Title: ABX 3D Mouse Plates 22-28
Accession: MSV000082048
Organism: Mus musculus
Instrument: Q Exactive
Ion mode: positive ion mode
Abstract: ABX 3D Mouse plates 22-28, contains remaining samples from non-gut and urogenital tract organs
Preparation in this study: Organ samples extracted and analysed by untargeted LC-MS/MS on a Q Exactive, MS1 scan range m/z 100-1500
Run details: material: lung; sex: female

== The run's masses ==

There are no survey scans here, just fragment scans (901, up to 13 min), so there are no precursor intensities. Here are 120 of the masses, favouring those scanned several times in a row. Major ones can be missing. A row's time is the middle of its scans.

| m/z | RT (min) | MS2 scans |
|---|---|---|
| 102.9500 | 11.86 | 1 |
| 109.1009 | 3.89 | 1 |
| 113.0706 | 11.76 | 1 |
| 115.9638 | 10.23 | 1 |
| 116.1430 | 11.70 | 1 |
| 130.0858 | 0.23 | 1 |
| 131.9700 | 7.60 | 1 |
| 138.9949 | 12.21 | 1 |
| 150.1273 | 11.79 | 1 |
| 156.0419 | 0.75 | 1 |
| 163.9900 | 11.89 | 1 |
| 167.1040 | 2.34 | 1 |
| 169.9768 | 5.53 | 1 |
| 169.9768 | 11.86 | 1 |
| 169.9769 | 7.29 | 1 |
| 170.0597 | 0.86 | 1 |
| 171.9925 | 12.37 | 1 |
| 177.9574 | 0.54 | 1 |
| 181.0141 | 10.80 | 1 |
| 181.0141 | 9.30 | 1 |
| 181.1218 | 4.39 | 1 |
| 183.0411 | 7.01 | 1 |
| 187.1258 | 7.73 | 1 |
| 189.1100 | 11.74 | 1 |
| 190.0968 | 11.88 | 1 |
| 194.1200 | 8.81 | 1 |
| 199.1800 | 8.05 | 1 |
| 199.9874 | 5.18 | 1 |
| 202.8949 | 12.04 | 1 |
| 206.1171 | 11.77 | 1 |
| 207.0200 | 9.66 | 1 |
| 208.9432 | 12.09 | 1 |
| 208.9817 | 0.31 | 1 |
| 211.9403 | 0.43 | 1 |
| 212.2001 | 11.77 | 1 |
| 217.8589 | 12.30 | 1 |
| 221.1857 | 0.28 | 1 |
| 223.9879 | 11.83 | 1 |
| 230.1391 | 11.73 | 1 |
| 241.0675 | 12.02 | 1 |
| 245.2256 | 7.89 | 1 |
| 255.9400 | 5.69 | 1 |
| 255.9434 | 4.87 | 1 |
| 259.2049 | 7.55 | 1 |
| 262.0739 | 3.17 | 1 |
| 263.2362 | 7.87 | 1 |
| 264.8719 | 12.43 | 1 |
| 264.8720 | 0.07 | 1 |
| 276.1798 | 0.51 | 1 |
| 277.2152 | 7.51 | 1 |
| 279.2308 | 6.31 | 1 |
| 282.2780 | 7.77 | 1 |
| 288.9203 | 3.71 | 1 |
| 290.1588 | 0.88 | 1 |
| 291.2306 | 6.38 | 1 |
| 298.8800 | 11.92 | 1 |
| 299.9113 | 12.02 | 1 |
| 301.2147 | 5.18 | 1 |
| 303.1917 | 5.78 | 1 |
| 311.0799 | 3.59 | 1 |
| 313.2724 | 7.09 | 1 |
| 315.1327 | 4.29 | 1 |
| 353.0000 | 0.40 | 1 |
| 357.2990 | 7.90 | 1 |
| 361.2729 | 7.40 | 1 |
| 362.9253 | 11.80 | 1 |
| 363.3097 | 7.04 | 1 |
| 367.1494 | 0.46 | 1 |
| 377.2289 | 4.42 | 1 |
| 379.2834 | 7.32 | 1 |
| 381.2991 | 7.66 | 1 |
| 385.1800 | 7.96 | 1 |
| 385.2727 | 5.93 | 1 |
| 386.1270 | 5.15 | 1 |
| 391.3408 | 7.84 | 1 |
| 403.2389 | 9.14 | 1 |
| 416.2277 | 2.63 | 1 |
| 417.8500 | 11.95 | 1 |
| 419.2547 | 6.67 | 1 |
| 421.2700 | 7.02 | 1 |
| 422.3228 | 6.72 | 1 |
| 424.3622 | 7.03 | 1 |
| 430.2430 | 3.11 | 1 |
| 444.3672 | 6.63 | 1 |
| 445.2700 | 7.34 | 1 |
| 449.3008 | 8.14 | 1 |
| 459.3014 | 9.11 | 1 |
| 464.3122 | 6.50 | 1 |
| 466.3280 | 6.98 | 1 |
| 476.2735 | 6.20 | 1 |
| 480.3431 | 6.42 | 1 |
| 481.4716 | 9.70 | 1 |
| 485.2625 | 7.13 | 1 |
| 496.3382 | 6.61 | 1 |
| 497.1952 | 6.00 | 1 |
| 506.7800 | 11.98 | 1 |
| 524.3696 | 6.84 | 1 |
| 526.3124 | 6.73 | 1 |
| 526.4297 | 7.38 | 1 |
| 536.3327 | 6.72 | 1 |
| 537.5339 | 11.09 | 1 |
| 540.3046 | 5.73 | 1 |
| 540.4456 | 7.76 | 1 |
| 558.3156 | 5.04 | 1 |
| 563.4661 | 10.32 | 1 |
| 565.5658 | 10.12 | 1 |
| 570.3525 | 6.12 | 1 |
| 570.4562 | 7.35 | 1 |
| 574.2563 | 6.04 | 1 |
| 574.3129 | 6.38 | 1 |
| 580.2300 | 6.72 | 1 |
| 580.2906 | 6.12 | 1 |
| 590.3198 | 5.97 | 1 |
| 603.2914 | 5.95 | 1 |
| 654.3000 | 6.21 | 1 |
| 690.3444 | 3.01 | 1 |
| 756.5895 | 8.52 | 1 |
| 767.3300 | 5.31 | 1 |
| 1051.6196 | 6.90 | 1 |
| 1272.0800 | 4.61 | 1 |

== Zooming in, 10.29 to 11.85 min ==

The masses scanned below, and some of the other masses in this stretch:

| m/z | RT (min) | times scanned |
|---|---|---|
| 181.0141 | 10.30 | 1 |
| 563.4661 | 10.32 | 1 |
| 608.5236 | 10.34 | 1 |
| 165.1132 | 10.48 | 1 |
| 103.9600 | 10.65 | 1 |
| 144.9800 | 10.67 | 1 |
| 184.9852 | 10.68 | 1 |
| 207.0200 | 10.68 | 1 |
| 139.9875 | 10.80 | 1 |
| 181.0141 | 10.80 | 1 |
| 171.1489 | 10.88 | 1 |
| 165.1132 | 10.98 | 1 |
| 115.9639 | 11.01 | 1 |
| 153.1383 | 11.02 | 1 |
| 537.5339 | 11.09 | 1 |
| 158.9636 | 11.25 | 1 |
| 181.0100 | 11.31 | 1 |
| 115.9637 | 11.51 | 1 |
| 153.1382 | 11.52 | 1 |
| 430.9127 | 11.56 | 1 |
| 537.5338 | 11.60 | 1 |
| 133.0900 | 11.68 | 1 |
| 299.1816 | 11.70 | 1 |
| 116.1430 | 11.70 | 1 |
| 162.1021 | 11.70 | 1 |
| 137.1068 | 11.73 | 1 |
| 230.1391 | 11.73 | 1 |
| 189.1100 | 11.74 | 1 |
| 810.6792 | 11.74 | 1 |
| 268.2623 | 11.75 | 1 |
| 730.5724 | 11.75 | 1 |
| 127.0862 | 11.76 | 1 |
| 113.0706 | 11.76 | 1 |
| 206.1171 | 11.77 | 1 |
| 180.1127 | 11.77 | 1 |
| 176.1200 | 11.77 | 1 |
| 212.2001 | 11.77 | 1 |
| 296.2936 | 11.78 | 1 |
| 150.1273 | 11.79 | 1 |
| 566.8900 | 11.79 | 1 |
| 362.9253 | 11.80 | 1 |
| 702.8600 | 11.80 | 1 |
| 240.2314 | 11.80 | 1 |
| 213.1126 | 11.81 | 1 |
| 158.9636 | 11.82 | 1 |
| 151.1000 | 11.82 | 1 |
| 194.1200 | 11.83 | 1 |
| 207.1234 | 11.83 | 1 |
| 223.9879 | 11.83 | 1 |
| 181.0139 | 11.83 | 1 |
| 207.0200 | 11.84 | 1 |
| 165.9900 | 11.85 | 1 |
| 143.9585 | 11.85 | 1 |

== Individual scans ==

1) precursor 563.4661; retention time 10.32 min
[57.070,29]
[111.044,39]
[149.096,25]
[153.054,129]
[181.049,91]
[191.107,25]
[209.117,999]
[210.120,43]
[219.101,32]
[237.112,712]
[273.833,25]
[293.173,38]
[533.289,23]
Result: The ion is C35H63O5+.
Peak formulas, by exact mass: m/z 237.112 C13H17O4+; m/z 209.117 C12H17O3+; m/z 181.049 C9H9O4+; m/z 153.054 C8H9O3+

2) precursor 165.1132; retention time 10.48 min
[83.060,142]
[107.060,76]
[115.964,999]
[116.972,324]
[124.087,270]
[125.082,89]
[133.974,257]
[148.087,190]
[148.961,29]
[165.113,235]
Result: Tentative composition C8H13N4+. A better scan would help confirm this. Some main peaks are unassigned, so the spectrum may be mixed.

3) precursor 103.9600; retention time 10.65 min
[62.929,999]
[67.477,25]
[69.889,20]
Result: Reads as inorganic or metal-containing ion. A better scan would help confirm this.

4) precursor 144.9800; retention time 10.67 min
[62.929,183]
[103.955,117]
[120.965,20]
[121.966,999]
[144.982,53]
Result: Reads as inorganic or metal-containing ion. A better scan would help confirm this.

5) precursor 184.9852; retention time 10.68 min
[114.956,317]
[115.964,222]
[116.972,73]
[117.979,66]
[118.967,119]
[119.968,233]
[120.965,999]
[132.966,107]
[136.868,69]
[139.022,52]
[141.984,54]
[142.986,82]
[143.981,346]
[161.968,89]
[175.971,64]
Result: Reads as inorganic or metal-containing ion.

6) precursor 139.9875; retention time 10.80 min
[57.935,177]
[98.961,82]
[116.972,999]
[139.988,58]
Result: Reads as inorganic or metal-containing ion.

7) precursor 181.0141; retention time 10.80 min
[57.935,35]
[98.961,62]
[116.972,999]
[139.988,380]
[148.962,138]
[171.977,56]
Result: Reads as inorganic or metal-containing ion.

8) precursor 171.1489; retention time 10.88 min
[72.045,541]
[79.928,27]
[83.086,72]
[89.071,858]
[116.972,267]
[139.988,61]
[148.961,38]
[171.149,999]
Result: Tentatively 3-Cyclohexyl-1,1-dimethylurea, CN(C)C(=O)NC1CCCCC1 (C9H18N2O, [M+H]+).
Peak formulas, by exact mass: m/z 171.149 precursor; m/z 89.071 C3H9N2O+ (C6H10 lost); m/z 83.086 C6H11+ (C3H8N2O lost); m/z 72.045 C3H6NO+ (C6H13N lost)
Chance of each structure for C9H18N2O [M+H]+: 3-Cyclohexyl-1,1-dimethylurea, CN(C)C(=O)NC1CCCCC1 (0.57); none of these (0.43)

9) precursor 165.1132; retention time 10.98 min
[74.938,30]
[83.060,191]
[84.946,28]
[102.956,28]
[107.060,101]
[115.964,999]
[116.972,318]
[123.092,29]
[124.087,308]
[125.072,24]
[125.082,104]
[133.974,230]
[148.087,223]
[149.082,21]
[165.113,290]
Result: The ion is C8H13N4+. A better scan would help confirm this. Some main peaks are unassigned, so the spectrum may be mixed.

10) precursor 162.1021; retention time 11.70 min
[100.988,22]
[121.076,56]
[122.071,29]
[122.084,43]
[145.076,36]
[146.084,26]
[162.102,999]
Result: The ion is C9H12N3+.
Peak formulas, by exact mass: m/z 162.102 precursor; m/z 146.084 C9H10N2+•; m/z 145.076 C9H9N2+ (NH3 lost); m/z 122.084 C7H10N2+•; m/z 122.071 C6H8N3+ (C3H4 lost); m/z 121.076 C7H9N2+ (C2H3N lost)

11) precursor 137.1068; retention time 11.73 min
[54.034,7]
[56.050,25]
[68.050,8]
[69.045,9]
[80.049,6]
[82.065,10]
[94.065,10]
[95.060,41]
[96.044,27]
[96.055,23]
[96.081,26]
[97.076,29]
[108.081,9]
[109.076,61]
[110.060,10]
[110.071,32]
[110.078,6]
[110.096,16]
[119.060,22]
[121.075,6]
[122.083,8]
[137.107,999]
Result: The ion is C8H13N2+.
Peak formulas, by exact mass: m/z 137.107 precursor; m/z 122.083 C7H10N2+•; m/z 121.075 C7H9N2+ (CH4 lost); m/z 110.096 C7H12N+ (HCN lost); m/z 109.076 C6H9N2+ (C2H4 lost); m/z 108.081 C7H10N+ (CH3N lost); m/z 97.076 C5H9N2+ (C3H4 lost); m/z 96.081 C6H10N+ (C2H3N lost); m/z 95.060 C5H7N2+ (C3H6 lost); m/z 94.065 C6H8N+ (C2H5N lost); m/z 82.065 C5H8N+ (C3H5N lost); m/z 80.049 C5H6N+ (C3H7N lost); m/z 69.045 C3H5N2+ (C5H8 lost); m/z 68.050 C4H6N+ (C4H7N lost); m/z 56.050 C3H6N+ (C5H7N lost); m/z 54.034 C3H4N+ (C5H9N lost)

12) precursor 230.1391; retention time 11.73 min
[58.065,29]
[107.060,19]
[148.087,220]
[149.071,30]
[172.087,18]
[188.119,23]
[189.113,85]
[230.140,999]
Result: The ion is C12H16N5+. Class: Diazines.
Peak formulas, by exact mass: m/z 230.140 precursor; m/z 189.113 C10H13N4+ (C2H3N lost); m/z 172.087 C10H10N3+ (C2H6N2 lost); m/z 148.087 C8H10N3+ (C4H6N2 lost); m/z 107.060 C6H7N2+; m/z 58.065 C3H8N+

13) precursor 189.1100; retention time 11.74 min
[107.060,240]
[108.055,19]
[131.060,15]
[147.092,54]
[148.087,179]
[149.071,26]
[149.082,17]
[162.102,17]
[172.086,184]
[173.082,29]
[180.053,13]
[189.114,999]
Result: The ion is C10H13N4+.
Peak formulas, by exact mass: m/z 189.114 precursor; m/z 173.082 C9H9N4+ (CH4 lost); m/z 172.086 C10H10N3+ (NH3 lost); m/z 162.102 C9H12N3+ (HCN lost); m/z 149.082 C7H9N4+ (C3H4 lost); m/z 148.087 C8H10N3+ (C2H3N lost); m/z 147.092 C9H11N2+ (CH2N2 lost); m/z 131.060 C8H7N2+ (C2H6N2 lost); m/z 108.055 C5H6N3+ (C5H7N lost); m/z 107.060 C6H7N2+ (C4H6N2 lost)

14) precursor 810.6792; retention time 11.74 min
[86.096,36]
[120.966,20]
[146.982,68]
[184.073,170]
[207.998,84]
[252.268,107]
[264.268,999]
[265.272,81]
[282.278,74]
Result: hexosylceramide; HexCer 18:1;O2/24:1; C48H91NO8; [M+H]+.
Peak formulas, by exact mass: m/z 282.278 C18H36NO+; m/z 264.268 C18H34N+; m/z 252.268 C17H34N+

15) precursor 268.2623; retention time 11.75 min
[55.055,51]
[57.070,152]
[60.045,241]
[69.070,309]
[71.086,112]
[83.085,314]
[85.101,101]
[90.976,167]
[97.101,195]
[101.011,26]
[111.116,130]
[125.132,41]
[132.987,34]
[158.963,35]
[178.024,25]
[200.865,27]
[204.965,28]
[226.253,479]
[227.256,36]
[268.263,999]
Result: Tentative composition C17H34NO+.
Peak formulas, by exact mass: m/z 268.263 precursor; m/z 226.253 C15H32N+ (C2H2O lost); m/z 125.132 C9H17+; m/z 111.116 C8H15+; m/z 97.101 C7H13+; m/z 85.101 C6H13+; m/z 83.085 C6H11+; m/z 71.086 C5H11+; m/z 69.070 C5H9+; m/z 60.045 C2H6NO+; m/z 57.070 C4H9+; m/z 55.055 C4H7+

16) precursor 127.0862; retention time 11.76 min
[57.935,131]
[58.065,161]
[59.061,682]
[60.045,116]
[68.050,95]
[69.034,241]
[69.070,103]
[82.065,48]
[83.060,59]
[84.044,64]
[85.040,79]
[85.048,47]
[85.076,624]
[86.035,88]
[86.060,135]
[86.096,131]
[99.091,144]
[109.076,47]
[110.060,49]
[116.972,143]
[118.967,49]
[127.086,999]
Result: C6H11N2O+; most likely C6H10N2O as [M+H]+. No structure assigned.
Peak formulas, by exact mass: m/z 127.086 precursor; m/z 110.060 C6H8NO+ (NH3 lost); m/z 109.076 C6H9N2+ (H2O lost); m/z 99.091 C5H11N2+ (CO lost); m/z 86.060 C4H8NO+ (C2H3N lost); m/z 85.076 C4H9N2+ (C2H2O lost); m/z 85.040 C3H5N2O+ (C3H6 lost); m/z 84.044 C4H6NO+ (C2H5N lost); m/z 83.060 C4H7N2+ (C2H4O lost); m/z 82.065 C5H8N+ (CH3NO lost); m/z 69.070 C5H9+ (CH2N2O lost); m/z 69.034 C4H5O+ (C2H6N2 lost); m/z 68.050 C4H6N+ (C2H5NO lost); m/z 60.045 C2H6NO+ (C4H5N lost); m/z 59.061 C2H7N2+ (C4H4O lost); m/z 58.065 C3H8N+ (C3H3NO lost)
Chance of each structure for C6H10N2O [M+H]+: 2,4-dimethyl-4,5-dihydro-1H-pyrimidin-6-one, CC1=NC(C)CC(=O)N1 (0.45); 2-methyl-1,4,5,6-tetrahydro-1,3-diazepin-7-one, CC1=NCCCC(=O)N1 (0.06); none of these (0.49)

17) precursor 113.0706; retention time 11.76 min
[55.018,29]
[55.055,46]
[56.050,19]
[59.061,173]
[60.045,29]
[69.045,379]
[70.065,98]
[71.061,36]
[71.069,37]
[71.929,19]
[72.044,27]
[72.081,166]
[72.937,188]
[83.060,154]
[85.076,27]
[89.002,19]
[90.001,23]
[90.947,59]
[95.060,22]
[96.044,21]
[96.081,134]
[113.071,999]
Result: C5H9N2O+; most likely C5H8N2O as [M+H]+. No structure assigned.
Peak formulas, by exact mass: m/z 113.071 precursor; m/z 96.044 C5H6NO+ (NH3 lost); m/z 95.060 C5H7N2+ (H2O lost); m/z 85.076 C4H9N2+ (CO lost); m/z 83.060 C4H7N2+ (CH2O lost); m/z 72.044 C3H6NO+ (C2H3N lost); m/z 71.061 C3H7N2+ (C2H2O lost); m/z 70.065 C4H8N+ (HNCO lost); m/z 69.045 C3H5N2+ (C2H4O lost); m/z 60.045 C2H6NO+ (C3H3N lost); m/z 59.061 C2H7N2+ (C3H2O lost); m/z 56.050 C3H6N+ (C2H3NO lost); m/z 55.055 C4H7+ (CH2N2O lost); m/z 55.018 C3H3O+ (C2H6N2 lost)
Chance of each structure for C5H8N2O [M+H]+: OCCn1ccnc1 (0.18); none of these (0.82)

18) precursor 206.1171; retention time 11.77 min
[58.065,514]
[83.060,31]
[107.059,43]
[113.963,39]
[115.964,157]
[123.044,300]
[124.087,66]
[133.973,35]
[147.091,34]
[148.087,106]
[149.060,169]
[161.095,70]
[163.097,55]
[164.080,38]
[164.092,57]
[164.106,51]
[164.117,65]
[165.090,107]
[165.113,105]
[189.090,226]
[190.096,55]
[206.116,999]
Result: The ion is C12H16NO2+.
Peak formulas, by exact mass: m/z 206.116 precursor; m/z 189.090 C12H13O2+ (NH3 lost); m/z 165.090 C10H13O2+ (C2H3N lost); m/z 161.095 C11H13O+ (CH3NO lost); m/z 149.060 C9H9O2+ (C3H7N lost); m/z 123.044 C7H7O2+ (C5H9N lost); m/z 58.065 C3H8N+

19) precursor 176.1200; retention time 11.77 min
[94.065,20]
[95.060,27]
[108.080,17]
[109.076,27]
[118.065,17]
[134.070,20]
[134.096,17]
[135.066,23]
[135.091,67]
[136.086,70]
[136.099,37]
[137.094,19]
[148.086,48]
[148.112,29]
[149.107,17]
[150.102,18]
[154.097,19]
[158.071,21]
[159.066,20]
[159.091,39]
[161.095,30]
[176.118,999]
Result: The ion is C10H14N3+.
Peak formulas, by exact mass: m/z 176.118 precursor; m/z 161.095 C9H11N3+•; m/z 159.091 C10H11N2+ (NH3 lost); m/z 150.102 C8H12N3+ (C2H2 lost); m/z 149.107 C9H13N2+ (HCN lost); m/z 148.086 C8H10N3+ (C2H4 lost); m/z 136.099 C8H12N2+•; m/z 136.086 C7H10N3+ (C3H4 lost); m/z 135.091 C8H11N2+ (C2H3N lost); m/z 134.096 C9H12N+ (CH2N2 lost); m/z 134.070 C7H8N3+ (C3H6 lost); m/z 118.065 C8H8N+ (C2H6N2 lost); m/z 109.076 C6H9N2+ (C4H5N lost); m/z 108.080 C7H10N+ (C3H4N2 lost); m/z 95.060 C5H7N2+ (C5H7N lost); m/z 94.065 C6H8N+ (C4H6N2 lost)

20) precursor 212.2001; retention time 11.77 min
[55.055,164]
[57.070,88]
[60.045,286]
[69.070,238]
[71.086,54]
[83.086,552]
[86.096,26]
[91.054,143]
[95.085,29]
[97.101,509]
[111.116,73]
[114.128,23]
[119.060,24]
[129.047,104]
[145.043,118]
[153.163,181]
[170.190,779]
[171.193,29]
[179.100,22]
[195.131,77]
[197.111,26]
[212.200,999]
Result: The ion is C13H26NO+.
Peak formulas, by exact mass: m/z 212.200 precursor; m/z 170.190 C11H24N+ (C2H2O lost); m/z 153.163 C11H21+ (C2H5NO lost); m/z 111.116 C8H15+; m/z 97.101 C7H13+; m/z 91.054 C7H7+; m/z 83.086 C6H11+; m/z 71.086 C5H11+; m/z 69.070 C5H9+; m/z 60.045 C2H6NO+; m/z 57.070 C4H9+; m/z 55.055 C4H7+

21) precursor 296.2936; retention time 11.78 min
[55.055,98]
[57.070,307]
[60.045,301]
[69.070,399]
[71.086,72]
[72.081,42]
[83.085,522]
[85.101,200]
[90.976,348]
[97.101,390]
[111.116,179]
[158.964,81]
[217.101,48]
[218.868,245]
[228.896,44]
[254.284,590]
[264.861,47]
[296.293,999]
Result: The ion is C19H38NO+.
Peak formulas, by exact mass: m/z 296.293 precursor; m/z 254.284 C17H36N+ (C2H2O lost); m/z 111.116 C8H15+; m/z 97.101 C7H13+; m/z 85.101 C6H13+; m/z 83.085 C6H11+; m/z 72.081 C4H10N+; m/z 71.086 C5H11+; m/z 69.070 C5H9+; m/z 60.045 C2H6NO+; m/z 57.070 C4H9+; m/z 55.055 C4H7+

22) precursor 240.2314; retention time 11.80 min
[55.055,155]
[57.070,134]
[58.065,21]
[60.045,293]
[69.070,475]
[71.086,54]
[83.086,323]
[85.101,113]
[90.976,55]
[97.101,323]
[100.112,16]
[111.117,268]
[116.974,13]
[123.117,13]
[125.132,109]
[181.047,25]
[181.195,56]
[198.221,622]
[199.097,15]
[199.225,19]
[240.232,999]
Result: The ion is C15H30NO+.
Peak formulas, by exact mass: m/z 240.232 precursor; m/z 198.221 C13H28N+ (C2H2O lost); m/z 181.195 C13H25+ (C2H5NO lost); m/z 125.132 C9H17+; m/z 111.117 C8H15+; m/z 97.101 C7H13+; m/z 85.101 C6H13+; m/z 83.086 C6H11+; m/z 71.086 C5H11+; m/z 69.070 C5H9+; m/z 60.045 C2H6NO+; m/z 57.070 C4H9+; m/z 55.055 C4H7+

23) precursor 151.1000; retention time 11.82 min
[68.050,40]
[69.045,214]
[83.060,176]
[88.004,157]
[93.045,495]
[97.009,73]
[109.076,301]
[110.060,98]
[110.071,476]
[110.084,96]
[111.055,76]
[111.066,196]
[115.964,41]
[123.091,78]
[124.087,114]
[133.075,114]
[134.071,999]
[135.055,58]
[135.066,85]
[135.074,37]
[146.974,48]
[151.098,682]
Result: The ion is C7H11N4+.
Peak formulas, by exact mass: m/z 151.098 precursor; m/z 135.066 C6H7N4+ (CH4 lost); m/z 134.071 C7H8N3+ (NH3 lost); m/z 124.087 C6H10N3+ (HCN lost); m/z 111.066 C4H7N4+ (C3H4 lost); m/z 110.071 C5H8N3+ (C2H3N lost); m/z 109.076 C6H9N2+ (CH2N2 lost); m/z 93.045 C5H5N2+ (C2H6N2 lost); m/z 83.060 C4H7N2+ (C3H4N2 lost); m/z 69.045 C3H5N2+ (C4H6N2 lost)

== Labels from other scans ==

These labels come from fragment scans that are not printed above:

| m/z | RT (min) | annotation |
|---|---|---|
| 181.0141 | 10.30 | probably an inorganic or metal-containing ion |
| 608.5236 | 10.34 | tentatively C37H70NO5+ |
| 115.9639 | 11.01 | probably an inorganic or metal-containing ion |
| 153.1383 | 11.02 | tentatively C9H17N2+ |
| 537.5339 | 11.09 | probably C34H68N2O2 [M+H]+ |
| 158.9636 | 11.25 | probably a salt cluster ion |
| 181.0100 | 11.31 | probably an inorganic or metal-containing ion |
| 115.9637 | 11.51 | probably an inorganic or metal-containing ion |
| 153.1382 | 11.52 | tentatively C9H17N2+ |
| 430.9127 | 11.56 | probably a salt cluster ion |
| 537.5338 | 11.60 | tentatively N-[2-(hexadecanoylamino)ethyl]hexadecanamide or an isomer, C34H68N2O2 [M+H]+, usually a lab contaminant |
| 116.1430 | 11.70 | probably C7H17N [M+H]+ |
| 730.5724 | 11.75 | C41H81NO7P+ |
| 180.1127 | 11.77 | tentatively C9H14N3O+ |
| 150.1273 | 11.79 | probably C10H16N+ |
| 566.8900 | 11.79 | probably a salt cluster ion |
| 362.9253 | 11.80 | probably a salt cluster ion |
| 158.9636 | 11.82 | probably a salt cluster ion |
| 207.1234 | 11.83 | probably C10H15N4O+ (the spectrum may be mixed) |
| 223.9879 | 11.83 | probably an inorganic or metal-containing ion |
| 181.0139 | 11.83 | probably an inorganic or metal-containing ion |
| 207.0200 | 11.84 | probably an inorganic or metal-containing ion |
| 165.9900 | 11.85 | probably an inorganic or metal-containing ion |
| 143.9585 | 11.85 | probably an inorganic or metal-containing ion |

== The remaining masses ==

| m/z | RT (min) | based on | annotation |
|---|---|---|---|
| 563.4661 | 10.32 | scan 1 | C35H63O5+ |
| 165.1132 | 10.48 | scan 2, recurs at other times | tentatively C8H13N4+ (the spectrum may be mixed) (perhaps background, or a peak's tail) |
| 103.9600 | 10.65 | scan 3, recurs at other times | probably an inorganic or metal-containing ion (perhaps background, or a peak's tail) |
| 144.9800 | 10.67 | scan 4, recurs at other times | probably an inorganic or metal-containing ion (perhaps background, or a peak's tail) |
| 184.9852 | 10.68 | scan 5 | probably an inorganic or metal-containing ion |
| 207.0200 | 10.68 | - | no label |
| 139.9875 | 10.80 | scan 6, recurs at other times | probably an inorganic or metal-containing ion (perhaps background, or a peak's tail) |
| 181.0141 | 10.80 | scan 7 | probably an inorganic or metal-containing ion |
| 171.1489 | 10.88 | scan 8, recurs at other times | tentatively 3-Cyclohexyl-1,1-dimethylurea, C9H18N2O [M+H]+ (perhaps background, or a peak's tail) |
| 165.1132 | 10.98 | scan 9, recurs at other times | probably C8H13N4+ (the spectrum may be mixed) (perhaps background, or a peak's tail) |
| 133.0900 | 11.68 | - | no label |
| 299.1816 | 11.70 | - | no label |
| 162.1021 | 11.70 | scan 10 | C9H12N3+ |
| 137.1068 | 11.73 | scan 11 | C8H13N2+ |
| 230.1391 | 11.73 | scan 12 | C12H16N5+ |
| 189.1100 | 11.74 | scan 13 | C10H13N4+ |
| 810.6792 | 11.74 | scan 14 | HexCer 18:1;O2/24:1, C48H91NO8 [M+H]+ |
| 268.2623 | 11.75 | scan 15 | tentatively C17H34NO+ |
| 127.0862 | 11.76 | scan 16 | probably C6H10N2O [M+H]+ |
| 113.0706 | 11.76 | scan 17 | probably C5H8N2O [M+H]+ |
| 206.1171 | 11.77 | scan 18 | C12H16NO2+ |
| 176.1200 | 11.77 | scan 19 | C10H14N3+ |
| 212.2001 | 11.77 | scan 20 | C13H26NO+ |
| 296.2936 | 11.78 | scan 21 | C19H38NO+ |
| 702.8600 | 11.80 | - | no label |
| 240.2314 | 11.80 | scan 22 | C15H30NO+ |
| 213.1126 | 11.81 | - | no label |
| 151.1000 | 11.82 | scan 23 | C7H11N4+ |
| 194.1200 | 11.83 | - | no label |